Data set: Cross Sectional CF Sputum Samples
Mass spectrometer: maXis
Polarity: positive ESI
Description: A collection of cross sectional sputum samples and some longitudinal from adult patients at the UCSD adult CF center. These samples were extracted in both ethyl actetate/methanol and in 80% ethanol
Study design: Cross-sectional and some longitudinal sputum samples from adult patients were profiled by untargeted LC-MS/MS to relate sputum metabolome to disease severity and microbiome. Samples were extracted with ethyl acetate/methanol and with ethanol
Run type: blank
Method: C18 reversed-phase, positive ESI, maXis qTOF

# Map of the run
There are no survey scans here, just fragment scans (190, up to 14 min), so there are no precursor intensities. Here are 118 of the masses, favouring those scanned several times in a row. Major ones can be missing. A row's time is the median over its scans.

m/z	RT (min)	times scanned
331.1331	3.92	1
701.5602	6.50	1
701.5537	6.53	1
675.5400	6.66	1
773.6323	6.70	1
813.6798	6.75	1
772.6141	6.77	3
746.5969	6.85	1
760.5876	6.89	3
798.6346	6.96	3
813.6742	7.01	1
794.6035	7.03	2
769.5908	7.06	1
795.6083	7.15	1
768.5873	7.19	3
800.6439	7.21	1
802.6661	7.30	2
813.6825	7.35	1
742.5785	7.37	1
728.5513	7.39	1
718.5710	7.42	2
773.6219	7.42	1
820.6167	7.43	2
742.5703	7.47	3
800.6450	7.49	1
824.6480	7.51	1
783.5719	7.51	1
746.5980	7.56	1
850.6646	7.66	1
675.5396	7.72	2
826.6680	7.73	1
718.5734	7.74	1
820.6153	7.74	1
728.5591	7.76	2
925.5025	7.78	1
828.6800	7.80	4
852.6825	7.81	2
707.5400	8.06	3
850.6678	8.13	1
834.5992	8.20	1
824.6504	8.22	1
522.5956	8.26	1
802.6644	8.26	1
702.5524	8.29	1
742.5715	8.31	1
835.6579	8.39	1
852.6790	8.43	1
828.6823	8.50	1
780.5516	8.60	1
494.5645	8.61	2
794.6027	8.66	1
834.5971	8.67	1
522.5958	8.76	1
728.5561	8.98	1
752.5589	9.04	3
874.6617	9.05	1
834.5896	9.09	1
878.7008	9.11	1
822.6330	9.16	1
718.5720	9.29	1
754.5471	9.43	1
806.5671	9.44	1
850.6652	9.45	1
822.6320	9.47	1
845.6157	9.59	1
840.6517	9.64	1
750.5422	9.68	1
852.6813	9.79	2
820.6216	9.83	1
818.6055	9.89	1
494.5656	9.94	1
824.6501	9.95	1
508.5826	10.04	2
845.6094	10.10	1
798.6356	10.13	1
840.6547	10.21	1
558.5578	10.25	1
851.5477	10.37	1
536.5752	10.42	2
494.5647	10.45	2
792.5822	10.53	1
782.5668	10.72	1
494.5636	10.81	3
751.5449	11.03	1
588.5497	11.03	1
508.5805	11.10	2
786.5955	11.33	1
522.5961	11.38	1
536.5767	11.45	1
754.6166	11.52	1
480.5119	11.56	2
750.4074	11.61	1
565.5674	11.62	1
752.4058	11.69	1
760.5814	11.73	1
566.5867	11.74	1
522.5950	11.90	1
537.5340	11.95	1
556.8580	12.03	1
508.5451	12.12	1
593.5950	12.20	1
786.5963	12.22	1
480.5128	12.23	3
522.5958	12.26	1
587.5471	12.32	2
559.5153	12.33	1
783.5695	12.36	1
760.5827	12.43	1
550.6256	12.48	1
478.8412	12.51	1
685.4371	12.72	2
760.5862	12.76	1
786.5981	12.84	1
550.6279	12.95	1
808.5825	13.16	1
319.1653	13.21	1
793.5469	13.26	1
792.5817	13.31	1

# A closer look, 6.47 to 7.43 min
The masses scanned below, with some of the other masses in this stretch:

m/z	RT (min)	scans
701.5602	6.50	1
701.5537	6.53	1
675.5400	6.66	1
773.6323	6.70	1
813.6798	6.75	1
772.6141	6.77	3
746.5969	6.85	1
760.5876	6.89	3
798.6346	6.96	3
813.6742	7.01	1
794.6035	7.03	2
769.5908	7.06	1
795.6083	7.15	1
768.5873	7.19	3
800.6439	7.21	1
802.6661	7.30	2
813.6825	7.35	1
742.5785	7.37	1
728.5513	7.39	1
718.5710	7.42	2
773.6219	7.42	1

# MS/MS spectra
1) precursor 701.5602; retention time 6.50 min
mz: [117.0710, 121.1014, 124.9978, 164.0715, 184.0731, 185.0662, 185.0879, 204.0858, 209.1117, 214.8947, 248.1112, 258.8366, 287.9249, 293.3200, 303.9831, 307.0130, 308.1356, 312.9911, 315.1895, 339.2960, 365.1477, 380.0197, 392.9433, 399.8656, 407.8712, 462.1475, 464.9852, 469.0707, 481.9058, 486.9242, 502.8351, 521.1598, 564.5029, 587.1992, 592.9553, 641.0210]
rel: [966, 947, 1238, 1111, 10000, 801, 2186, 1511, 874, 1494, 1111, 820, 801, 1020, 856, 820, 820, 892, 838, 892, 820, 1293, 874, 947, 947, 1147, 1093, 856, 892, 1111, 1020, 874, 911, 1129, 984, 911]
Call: [M+H]+ of SM 34:2;O2, C39H77N2O6P (rule-based lipid annotation).
Peak formulas, by exact mass:
  293.3200 C21H41+
  164.0715 C9H10NO2+
  124.9978 C4HN2O3+
  121.1014 C9H13+
  117.0710 C9H9+

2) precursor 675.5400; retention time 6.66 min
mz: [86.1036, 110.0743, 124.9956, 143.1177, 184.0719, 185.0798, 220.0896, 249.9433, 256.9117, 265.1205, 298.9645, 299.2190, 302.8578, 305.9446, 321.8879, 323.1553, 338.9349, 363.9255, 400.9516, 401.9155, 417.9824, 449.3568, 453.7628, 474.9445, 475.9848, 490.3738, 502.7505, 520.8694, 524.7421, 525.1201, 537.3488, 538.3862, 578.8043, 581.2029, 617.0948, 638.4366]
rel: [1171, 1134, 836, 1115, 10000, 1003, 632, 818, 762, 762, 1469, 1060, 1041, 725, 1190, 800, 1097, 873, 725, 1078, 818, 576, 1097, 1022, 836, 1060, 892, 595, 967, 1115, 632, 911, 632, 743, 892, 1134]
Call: Lipid: SM 32:1;O2 (C37H75N2O6P, [M+H]+).
Peak formulas, by exact mass:
  143.1177 C7H15N2O+

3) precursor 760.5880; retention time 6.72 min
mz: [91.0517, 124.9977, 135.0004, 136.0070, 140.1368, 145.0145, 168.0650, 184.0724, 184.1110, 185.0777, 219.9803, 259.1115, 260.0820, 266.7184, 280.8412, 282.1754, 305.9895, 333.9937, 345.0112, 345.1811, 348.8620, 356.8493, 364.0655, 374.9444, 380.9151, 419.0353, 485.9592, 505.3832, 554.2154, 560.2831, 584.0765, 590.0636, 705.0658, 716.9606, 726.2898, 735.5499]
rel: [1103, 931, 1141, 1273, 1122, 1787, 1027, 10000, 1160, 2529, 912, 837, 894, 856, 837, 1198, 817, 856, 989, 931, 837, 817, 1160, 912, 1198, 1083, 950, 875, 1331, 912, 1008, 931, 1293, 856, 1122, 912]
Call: PC 34:1, C42H82NO8P, [M+H]+; phosphatidylcholine by its class-specific fragments. Only the total of carbons and double bonds is known.
Peak formulas, by exact mass:
  345.1811 C17H30O5P+
  259.1115 C19H15O+
  184.1110 C13H14N+
  168.0650 C8H10NO3+

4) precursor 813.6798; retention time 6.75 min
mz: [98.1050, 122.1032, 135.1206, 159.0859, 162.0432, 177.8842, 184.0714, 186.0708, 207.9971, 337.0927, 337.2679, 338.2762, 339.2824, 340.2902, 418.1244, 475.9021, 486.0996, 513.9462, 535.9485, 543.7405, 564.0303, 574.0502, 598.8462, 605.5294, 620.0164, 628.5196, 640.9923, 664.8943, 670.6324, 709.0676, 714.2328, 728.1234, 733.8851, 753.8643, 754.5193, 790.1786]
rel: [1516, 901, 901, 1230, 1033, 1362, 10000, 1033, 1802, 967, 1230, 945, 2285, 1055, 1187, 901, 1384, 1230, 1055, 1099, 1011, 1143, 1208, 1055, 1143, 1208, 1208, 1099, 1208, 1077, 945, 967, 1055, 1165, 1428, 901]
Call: Lipid: SM 42:2;O2 (C47H93N2O6P, [M+H]+).

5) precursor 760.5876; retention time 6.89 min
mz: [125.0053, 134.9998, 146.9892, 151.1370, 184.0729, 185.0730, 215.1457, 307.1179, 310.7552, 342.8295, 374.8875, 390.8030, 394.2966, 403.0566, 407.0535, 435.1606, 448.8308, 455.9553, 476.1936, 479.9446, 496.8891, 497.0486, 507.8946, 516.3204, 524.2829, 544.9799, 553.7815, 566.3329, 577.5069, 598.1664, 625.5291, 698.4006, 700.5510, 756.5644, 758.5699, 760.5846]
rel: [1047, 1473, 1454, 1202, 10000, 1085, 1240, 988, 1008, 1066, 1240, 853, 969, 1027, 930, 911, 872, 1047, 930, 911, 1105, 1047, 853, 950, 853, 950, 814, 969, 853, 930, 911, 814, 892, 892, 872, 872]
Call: Level 3: PC 34:1 | C42H82NO8P | [M+H]+.
Peak formulas, by exact mass:
  760.5846 C42H83NO8P+ (precursor)
  625.5291 C38H74O4P+
  394.2966 C23H40NO4+

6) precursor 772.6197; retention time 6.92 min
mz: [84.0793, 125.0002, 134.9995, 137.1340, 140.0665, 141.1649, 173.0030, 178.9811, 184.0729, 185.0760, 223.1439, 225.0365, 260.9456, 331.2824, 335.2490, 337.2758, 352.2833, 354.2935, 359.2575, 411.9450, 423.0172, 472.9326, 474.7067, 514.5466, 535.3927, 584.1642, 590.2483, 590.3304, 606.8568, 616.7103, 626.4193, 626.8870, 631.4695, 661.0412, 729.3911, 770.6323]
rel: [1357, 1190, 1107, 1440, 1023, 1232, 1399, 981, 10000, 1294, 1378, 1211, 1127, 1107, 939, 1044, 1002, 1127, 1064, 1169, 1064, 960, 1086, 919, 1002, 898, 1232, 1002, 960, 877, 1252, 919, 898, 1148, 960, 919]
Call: ether phosphatidylcholine; PC O-36:2; C44H86NO7P; [M+H]+.
Peak formulas, by exact mass:
  631.4695 C35H68O7P+
  359.2575 C23H35O3+
  352.2833 C21H38NO3+
  331.2824 C19H39O4+
  125.0002 C2H6O4P+

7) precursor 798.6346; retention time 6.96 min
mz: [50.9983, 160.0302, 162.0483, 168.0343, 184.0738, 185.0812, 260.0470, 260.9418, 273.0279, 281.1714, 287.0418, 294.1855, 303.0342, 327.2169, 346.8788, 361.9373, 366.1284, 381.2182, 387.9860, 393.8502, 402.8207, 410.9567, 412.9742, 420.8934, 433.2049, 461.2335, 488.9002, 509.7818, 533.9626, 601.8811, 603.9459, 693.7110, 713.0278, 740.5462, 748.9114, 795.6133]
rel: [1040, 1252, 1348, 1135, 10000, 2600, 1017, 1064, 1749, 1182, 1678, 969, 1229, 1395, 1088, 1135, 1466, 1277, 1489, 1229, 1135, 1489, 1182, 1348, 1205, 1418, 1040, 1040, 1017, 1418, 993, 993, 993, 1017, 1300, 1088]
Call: [M+H]+ of PC O-38:3, C46H88NO7P (rule-based lipid annotation).
Peak formulas, by exact mass:
  381.2182 C21H34O4P+
  294.1855 C20H24NO+
  185.0812 C9H13O4+

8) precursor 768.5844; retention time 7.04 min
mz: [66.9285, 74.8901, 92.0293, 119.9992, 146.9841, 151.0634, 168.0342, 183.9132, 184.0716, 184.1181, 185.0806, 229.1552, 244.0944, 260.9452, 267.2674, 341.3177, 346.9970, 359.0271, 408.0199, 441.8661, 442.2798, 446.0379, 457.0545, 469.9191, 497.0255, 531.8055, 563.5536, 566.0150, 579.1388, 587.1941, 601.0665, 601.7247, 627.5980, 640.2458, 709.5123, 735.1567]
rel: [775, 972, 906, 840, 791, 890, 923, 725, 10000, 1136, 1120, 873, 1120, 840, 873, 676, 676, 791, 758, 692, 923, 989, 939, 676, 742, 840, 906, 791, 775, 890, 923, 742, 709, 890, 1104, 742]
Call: Tentative composition C44H83NO7P+. A better scan would help confirm this. Estimated probability 0.68.
Peak formulas, by exact mass:
  709.5123 C41H74O7P+
  563.5536 C41H71+
  341.3177 C25H41+
  267.2674 C18H35O+
  244.0944 C7H19NO6P+
  185.0806 C9H13O4+
  146.9841 C4H4O4P+

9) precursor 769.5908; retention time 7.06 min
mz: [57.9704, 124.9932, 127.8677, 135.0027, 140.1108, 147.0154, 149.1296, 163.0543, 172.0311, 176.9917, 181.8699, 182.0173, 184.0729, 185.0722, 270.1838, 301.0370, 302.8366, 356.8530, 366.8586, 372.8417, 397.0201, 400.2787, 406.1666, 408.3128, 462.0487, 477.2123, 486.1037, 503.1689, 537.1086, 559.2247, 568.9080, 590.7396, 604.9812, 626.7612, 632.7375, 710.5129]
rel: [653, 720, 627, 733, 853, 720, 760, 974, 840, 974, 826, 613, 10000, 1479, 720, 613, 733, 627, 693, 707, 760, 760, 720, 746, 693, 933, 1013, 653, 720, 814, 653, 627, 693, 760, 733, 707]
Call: Tentative composition C44H83NO7P+. What was isolated is the M+1 isotope of that ion. Estimated probability 0.56.

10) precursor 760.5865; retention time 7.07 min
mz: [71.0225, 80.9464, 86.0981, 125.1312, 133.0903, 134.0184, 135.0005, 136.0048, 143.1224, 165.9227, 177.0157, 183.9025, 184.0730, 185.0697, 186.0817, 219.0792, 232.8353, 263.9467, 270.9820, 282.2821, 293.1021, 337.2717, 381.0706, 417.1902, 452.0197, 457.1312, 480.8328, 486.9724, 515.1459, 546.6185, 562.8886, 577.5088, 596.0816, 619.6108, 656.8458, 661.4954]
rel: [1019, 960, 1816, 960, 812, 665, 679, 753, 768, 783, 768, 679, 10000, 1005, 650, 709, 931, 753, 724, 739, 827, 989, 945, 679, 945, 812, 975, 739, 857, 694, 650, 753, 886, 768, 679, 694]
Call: Level 3: PC 34:1 | C42H82NO8P | [M+H]+.
Peak formulas, by exact mass:
  661.4954 C40H70O5P+
  337.2717 C21H37O3+
  177.0157 C2H10O7P+

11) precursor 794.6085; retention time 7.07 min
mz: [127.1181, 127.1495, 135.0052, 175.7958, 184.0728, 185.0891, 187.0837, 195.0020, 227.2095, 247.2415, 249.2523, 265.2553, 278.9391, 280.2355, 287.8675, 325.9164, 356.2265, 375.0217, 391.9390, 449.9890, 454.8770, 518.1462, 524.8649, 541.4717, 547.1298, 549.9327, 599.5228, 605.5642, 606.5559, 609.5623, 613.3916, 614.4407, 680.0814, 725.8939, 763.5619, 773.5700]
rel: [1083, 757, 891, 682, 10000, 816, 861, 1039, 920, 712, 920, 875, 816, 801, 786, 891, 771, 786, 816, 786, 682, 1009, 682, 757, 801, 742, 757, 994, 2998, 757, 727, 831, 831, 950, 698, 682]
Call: Level 3: PC O-38:5 | C46H84NO7P | [M+H]+.
Peak formulas, by exact mass:
  763.5619 C45H80O7P+
  609.5623 C42H73O2+
  606.5559 C35H77NO4P+
  541.4717 C33H66O3P+
  247.2415 C18H31+

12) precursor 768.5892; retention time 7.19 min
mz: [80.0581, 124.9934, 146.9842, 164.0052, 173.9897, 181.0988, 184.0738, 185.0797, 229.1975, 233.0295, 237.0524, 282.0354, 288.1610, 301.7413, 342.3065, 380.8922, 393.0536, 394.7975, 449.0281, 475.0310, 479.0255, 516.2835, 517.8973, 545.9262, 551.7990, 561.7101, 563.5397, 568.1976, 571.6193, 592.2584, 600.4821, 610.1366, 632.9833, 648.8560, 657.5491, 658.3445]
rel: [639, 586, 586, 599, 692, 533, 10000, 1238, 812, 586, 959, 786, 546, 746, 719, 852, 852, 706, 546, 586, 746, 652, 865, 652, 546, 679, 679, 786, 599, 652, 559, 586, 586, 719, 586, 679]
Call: Tentative composition C44H83NO7P+. Estimated probability 0.81. Likely class: Glycerophospholipids.
Peak formulas, by exact mass:
  571.6193 C41H79+
  563.5397 C37H71O3+
  288.1610 C17H22NO3+
  237.0524 C8H14O6P+
  181.0988 C7H18O3P+
  146.9842 C4H4O4P+

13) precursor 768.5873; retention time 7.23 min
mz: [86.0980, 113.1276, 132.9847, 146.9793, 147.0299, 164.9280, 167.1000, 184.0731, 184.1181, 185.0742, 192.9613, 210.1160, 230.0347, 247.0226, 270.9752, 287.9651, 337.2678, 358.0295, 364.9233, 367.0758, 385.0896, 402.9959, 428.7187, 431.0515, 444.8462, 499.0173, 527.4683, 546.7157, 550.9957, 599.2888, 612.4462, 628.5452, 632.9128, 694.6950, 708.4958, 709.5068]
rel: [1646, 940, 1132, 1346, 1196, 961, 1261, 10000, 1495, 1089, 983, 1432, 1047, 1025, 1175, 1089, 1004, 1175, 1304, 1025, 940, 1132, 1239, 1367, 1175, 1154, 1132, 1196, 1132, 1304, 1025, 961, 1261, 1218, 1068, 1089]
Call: Tentative composition C44H83NO7P+.

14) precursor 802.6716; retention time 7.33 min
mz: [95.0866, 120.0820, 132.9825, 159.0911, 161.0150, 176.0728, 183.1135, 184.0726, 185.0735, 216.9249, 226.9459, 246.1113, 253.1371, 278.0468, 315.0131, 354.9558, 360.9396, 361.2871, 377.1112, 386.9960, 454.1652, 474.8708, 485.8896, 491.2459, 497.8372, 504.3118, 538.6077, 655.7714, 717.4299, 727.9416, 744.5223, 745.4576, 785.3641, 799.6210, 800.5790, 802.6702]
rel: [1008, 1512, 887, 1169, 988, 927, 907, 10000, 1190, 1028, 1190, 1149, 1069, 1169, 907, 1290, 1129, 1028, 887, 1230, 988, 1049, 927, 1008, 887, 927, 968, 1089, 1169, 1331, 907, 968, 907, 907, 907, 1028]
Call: Lipid: PC O-38:1 (C46H92NO7P, [M+H]+). Only the total of carbons and double bonds is known.
Peak formulas, by exact mass:
  802.6702 C46H93NO7P+ (precursor)
  183.1135 C7H20O3P+
  95.0866 C7H11+

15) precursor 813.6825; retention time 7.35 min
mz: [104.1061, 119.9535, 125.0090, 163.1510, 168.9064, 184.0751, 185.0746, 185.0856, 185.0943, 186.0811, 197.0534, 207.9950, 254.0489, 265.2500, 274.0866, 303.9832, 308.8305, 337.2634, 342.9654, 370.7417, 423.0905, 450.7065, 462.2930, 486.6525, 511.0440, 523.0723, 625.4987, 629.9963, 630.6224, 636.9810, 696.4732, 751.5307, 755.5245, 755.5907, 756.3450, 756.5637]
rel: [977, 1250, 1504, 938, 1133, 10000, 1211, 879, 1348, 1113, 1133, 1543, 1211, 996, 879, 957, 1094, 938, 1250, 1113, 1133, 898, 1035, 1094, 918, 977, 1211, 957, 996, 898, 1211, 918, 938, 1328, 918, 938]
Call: Level 3: SM 42:2;O2 | C47H93N2O6P | [M+H]+. Sum composition; the individual chains are not resolved.
Peak formulas, by exact mass:
  625.4987 C37H70O5P+
  185.0943 C6H18O4P+
  104.1061 C5H14NO+

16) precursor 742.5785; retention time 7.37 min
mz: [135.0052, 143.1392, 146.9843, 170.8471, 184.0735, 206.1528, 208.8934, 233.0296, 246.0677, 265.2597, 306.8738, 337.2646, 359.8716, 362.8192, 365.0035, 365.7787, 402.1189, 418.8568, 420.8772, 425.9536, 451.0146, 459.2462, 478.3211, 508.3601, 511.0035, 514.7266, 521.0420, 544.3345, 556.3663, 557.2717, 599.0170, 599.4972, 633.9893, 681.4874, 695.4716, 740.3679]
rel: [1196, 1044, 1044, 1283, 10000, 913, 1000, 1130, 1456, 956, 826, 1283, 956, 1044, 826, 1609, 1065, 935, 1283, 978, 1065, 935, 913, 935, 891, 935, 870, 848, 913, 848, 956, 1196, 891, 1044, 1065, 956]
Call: A weak lead: PC O-34:3, C42H80NO7P, [M+H]+. A better scan would help confirm this. Estimated probability 0.61.
Peak formulas, by exact mass:
  206.1528 C13H20NO+
  146.9843 C4H4O4P+

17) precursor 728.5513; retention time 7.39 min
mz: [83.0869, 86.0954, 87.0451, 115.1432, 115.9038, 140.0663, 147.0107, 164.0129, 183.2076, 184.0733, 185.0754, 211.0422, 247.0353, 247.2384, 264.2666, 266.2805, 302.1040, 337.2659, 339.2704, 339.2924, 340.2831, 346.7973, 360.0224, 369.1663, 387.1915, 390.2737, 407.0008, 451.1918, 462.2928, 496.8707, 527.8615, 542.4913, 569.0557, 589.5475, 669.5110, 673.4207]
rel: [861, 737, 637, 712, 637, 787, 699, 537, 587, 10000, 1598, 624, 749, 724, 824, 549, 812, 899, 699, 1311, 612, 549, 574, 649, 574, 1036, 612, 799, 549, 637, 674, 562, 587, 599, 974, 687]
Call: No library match. No formula scored well. Low-mass fragments fit 87.0451 C4H7O2+, 86.0954 C5H12N+.

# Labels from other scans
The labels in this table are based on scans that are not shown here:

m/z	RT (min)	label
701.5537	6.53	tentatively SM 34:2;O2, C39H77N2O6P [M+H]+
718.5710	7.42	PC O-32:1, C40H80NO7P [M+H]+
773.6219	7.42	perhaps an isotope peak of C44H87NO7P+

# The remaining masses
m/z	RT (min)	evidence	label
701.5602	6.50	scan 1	SM 34:2;O2, C39H77N2O6P [M+H]+
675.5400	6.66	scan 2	SM 32:1;O2, C37H75N2O6P [M+H]+
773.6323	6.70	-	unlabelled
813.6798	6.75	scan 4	SM 42:2;O2, C47H93N2O6P [M+H]+
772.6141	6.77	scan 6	PC O-36:2, C44H86NO7P [M+H]+
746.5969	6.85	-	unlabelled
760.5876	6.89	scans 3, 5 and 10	PC 34:1, C42H82NO8P [M+H]+
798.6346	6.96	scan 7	PC O-38:3, C46H88NO7P [M+H]+
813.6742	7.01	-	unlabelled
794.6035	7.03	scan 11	PC O-38:5, C46H84NO7P [M+H]+
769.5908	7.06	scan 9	perhaps an isotope peak of C44H83NO7P+
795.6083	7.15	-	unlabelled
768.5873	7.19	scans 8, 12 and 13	tentatively C44H83NO7P+
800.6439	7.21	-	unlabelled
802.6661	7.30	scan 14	PC O-38:1, C46H92NO7P [M+H]+
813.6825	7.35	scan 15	SM 42:2;O2, C47H93N2O6P [M+H]+
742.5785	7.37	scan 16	tentatively PC O-34:3, C42H80NO7P [M+H]+
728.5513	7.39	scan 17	unlabelled